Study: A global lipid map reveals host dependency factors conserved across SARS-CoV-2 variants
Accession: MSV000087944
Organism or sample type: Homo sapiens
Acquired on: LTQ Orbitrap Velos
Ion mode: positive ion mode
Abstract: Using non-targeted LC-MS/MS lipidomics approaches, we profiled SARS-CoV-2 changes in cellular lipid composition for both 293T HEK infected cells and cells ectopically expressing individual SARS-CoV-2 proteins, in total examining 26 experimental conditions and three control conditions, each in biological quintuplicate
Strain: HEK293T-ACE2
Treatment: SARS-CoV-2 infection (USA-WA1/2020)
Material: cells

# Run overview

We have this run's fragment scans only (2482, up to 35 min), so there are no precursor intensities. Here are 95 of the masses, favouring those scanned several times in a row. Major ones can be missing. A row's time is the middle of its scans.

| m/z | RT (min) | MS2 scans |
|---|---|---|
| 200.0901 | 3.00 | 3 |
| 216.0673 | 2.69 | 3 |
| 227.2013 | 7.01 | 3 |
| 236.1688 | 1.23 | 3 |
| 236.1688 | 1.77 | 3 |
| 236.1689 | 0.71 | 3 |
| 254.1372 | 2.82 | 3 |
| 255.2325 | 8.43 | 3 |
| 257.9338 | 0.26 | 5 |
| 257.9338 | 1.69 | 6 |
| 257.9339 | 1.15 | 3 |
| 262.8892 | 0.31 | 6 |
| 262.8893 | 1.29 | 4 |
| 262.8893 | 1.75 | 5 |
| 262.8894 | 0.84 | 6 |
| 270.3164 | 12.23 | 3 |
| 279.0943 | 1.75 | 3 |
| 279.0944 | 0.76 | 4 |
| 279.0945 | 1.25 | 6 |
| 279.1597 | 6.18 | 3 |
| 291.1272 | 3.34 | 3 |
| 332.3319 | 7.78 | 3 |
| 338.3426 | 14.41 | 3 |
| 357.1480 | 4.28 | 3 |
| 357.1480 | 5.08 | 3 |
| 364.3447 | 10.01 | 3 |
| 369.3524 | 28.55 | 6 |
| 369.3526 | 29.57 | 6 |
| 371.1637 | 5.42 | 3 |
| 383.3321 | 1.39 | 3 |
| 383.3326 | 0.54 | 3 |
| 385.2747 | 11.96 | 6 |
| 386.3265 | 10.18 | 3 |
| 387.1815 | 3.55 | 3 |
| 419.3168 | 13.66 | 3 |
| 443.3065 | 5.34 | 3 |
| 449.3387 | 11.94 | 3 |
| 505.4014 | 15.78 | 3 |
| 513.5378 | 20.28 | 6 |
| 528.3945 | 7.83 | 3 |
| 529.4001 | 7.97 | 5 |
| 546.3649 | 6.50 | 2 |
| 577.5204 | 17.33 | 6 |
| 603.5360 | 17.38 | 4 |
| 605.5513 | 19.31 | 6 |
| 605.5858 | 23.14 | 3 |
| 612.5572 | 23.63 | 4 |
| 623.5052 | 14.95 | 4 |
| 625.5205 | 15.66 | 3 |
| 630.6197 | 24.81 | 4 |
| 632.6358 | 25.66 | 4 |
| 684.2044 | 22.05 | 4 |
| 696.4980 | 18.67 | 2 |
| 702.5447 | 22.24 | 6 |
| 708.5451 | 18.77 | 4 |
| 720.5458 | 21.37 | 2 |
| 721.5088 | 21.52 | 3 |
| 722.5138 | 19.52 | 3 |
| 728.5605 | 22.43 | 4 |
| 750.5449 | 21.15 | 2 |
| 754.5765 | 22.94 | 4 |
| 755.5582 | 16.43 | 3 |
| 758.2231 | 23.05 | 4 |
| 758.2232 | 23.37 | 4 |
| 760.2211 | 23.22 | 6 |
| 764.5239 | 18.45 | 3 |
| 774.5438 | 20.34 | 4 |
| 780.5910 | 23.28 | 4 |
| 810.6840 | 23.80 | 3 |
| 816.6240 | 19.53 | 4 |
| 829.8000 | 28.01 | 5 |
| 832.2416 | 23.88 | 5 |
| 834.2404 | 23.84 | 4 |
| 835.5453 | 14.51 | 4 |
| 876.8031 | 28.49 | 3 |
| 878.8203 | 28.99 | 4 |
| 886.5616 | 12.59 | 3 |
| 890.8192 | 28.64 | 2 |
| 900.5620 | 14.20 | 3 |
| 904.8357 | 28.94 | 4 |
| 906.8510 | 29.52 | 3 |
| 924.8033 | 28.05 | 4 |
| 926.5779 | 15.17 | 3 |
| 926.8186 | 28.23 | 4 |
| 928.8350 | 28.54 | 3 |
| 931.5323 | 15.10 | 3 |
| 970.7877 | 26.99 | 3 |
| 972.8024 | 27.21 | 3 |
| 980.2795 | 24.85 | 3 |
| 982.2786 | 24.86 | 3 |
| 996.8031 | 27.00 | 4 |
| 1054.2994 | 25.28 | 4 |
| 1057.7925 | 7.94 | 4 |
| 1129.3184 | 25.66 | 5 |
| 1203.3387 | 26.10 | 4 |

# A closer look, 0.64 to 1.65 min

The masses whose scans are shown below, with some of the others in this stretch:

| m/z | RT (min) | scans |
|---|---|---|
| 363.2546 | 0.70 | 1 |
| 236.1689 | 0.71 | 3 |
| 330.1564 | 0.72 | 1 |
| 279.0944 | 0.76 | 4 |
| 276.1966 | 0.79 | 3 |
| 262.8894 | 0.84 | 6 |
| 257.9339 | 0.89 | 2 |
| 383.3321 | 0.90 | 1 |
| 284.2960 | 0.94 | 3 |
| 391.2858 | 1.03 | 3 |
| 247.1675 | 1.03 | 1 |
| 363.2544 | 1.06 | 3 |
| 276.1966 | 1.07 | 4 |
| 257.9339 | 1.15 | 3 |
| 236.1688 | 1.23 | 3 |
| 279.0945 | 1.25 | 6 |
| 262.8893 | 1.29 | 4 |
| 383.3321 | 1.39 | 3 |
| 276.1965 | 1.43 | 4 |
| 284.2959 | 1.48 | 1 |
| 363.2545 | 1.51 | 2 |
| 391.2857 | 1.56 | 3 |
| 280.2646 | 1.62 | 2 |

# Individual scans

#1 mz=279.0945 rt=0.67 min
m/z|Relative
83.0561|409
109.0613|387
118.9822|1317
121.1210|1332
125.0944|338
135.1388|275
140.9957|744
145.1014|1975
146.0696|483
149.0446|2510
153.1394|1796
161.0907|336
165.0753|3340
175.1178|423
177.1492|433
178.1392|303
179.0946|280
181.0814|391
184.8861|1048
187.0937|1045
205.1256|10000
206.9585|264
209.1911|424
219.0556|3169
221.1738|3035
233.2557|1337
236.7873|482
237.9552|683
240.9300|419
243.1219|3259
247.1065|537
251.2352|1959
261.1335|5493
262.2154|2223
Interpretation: Tentative composition C19H16Cl+. Some main peaks are unassigned, so the spectrum may be mixed.

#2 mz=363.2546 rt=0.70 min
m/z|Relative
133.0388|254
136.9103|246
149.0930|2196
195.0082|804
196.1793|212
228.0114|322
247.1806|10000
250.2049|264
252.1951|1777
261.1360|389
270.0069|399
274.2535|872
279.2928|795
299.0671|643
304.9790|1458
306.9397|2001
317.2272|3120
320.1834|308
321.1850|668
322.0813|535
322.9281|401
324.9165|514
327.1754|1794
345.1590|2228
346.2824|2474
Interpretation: Tentative composition C22H35O4+. This scan alone may not settle the call. Some main peaks are unassigned, so the spectrum may be mixed.

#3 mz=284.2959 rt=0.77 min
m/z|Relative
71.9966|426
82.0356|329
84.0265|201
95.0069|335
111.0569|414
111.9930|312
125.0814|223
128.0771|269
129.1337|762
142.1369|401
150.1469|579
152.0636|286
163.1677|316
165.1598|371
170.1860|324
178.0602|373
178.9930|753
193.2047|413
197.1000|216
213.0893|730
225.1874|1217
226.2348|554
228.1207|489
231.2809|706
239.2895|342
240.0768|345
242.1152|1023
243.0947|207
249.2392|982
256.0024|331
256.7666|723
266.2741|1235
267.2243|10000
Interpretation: Tentative composition C18H38NO+. Some main peaks are unassigned, so the spectrum may be mixed.

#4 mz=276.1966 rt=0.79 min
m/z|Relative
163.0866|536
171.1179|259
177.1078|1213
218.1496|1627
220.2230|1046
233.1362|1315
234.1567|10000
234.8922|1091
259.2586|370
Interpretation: Tentative composition C17H26NO2+. Some main peaks are unassigned, so the spectrum may be mixed.

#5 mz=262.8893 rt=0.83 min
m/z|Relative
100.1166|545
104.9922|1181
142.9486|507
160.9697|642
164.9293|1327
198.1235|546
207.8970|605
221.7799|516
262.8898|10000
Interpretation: Likely inorganic or metal-containing ion.

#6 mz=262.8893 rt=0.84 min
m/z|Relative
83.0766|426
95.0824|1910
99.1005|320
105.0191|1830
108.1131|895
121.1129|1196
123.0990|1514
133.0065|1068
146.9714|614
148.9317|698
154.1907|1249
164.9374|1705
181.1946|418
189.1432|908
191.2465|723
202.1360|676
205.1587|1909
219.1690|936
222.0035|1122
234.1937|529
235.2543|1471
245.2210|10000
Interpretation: Likely inorganic or metal-containing ion. This scan alone may not settle the call.

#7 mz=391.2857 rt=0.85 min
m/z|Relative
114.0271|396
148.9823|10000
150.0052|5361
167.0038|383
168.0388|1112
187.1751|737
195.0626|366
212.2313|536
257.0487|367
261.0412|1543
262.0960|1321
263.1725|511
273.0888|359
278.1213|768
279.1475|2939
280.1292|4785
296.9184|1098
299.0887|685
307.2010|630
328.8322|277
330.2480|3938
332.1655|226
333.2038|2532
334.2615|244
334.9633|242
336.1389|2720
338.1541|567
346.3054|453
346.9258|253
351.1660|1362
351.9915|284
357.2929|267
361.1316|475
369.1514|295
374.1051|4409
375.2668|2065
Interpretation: Tentative composition C24H39O4+. This scan alone may not settle the call. Some main peaks are unassigned, so the spectrum may be mixed.

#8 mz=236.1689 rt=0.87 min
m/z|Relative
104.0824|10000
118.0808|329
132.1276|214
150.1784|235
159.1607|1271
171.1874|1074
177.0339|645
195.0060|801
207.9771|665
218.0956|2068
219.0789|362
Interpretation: No formula scored well. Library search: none.

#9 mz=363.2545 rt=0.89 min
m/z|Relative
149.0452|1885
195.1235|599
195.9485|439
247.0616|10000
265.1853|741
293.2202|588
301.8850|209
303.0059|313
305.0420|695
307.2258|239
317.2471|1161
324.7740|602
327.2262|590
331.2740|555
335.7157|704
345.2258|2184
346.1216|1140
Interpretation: Tentative composition C22H35O4+. This scan alone may not settle the call. Some main peaks are unassigned, so the spectrum may be mixed.

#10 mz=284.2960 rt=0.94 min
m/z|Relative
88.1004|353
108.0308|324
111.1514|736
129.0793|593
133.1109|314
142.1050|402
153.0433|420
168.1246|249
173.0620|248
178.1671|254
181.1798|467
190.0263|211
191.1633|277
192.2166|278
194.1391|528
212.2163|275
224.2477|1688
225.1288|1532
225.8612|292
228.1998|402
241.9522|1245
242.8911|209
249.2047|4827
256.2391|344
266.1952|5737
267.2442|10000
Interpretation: Tentative composition C18H38NO+. Some main peaks are unassigned, so the spectrum may be mixed.

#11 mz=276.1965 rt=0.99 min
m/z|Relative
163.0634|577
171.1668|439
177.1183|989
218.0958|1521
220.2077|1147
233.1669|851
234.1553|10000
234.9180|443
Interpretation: The ion is C17H26NO2+. This scan alone may not settle the call. Some main peaks are unassigned, so the spectrum may be mixed.

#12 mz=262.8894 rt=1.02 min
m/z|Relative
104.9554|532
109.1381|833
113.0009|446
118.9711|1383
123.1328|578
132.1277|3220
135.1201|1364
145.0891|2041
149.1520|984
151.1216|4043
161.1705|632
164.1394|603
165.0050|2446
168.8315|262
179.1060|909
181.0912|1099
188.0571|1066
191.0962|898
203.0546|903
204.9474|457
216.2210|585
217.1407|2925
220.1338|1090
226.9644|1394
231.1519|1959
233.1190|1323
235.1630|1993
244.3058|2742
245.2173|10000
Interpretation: Likely inorganic or metal-containing ion. This scan alone may not settle the call.

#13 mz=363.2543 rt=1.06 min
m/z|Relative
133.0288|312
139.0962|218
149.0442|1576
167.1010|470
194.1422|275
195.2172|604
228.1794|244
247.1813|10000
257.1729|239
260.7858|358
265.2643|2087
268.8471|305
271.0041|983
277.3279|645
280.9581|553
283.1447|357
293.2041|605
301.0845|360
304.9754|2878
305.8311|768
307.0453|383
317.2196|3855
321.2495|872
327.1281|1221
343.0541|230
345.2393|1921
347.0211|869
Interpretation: Tentative composition C22H35O4+. This scan alone may not settle the call. Some main peaks are unassigned, so the spectrum may be mixed.

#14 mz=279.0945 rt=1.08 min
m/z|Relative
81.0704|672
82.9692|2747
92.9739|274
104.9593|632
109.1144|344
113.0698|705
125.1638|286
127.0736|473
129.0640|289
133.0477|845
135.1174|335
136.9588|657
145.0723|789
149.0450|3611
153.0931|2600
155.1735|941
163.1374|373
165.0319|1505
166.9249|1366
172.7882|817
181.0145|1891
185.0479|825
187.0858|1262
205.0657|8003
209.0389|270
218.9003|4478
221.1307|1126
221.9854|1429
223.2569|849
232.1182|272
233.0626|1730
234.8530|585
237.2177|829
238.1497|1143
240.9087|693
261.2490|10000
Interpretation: Small ions: 149.0450 C5H9O5+, 81.0704 C6H9+. No formula scored well. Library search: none.

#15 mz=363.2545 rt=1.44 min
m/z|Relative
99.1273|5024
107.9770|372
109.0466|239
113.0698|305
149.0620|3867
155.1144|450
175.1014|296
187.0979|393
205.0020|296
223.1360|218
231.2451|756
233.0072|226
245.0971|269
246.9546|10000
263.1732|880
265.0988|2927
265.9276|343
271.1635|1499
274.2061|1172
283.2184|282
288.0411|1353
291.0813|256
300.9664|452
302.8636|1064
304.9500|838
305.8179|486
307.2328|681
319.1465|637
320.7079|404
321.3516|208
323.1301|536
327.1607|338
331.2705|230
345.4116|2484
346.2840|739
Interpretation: Tentative composition C22H35O4+. This scan alone may not settle the call. Some main peaks are unassigned, so the spectrum may be mixed.

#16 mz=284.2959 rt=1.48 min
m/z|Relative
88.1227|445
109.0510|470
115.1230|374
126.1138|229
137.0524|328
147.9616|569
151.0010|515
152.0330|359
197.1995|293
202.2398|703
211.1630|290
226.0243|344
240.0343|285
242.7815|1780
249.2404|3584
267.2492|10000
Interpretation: Tentative composition C18H38NO+. Some main peaks are unassigned, so the spectrum may be mixed.

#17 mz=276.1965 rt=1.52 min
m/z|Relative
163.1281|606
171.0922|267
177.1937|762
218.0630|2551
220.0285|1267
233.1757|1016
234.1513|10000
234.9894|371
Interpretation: The ion is C17H26NO2+. This scan alone may not settle the call. Some main peaks are unassigned, so the spectrum may be mixed.

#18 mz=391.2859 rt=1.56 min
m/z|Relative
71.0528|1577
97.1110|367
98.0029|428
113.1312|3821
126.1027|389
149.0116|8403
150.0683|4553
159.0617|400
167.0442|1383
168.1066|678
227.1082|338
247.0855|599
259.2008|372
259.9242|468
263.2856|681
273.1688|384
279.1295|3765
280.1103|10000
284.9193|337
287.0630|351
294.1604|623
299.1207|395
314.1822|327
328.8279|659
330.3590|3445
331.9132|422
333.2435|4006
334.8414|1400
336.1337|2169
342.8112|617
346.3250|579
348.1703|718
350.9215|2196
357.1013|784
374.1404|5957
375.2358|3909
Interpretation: Tentative composition C24H39O4+. This scan alone may not settle the call. Some main peaks are unassigned, so the spectrum may be mixed.

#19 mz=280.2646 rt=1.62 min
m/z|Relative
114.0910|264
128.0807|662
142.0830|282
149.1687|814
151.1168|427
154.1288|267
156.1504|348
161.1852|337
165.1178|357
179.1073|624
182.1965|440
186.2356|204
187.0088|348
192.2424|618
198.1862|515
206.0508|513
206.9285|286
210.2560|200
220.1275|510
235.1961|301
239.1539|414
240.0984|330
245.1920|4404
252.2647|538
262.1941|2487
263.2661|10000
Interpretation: The ion is C18H34NO+. This scan alone may not settle the call. Some main peaks are unassigned, so the spectrum may be mixed.

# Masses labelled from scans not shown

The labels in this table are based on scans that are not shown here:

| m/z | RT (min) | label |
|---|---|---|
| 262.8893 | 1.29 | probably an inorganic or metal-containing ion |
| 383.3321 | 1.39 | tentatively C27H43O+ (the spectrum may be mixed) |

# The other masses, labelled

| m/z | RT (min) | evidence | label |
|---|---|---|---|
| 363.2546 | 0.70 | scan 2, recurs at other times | tentatively C22H35O4+ (the spectrum may be mixed) (perhaps background, or a peak's tail) |
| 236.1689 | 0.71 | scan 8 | not assigned |
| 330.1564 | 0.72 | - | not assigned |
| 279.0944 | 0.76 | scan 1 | tentatively C19H16Cl+ (the spectrum may be mixed) |
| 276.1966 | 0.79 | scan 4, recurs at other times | tentatively C17H26NO2+ (the spectrum may be mixed) (perhaps background, or a peak's tail) |
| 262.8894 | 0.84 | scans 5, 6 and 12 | probably an inorganic or metal-containing ion |
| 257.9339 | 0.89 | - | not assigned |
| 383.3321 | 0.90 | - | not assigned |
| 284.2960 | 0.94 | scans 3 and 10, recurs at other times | tentatively C18H38NO+ (the spectrum may be mixed) (perhaps background, or a peak's tail) |
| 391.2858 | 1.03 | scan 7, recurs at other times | tentatively C24H39O4+ (the spectrum may be mixed) (perhaps background, or a peak's tail) |
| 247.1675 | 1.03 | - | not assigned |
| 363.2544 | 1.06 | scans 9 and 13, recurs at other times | tentatively C22H35O4+ (the spectrum may be mixed) (perhaps background, or a peak's tail) |
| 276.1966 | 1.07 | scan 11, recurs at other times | probably C17H26NO2+ (the spectrum may be mixed) (perhaps background, or a peak's tail) |
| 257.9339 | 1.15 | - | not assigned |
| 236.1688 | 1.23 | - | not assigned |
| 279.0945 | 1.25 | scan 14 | not assigned |
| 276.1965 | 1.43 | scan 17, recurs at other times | probably C17H26NO2+ (the spectrum may be mixed) (perhaps background, or a peak's tail) |
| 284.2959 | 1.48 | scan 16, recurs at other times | tentatively C18H38NO+ (the spectrum may be mixed) (perhaps background, or a peak's tail) |
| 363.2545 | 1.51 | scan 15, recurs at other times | tentatively C22H35O4+ (the spectrum may be mixed) (perhaps background, or a peak's tail) |
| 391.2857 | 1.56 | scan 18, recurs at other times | tentatively C24H39O4+ (the spectrum may be mixed) (perhaps background, or a peak's tail) |
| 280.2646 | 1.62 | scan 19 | probably C18H34NO+ (the spectrum may be mixed) |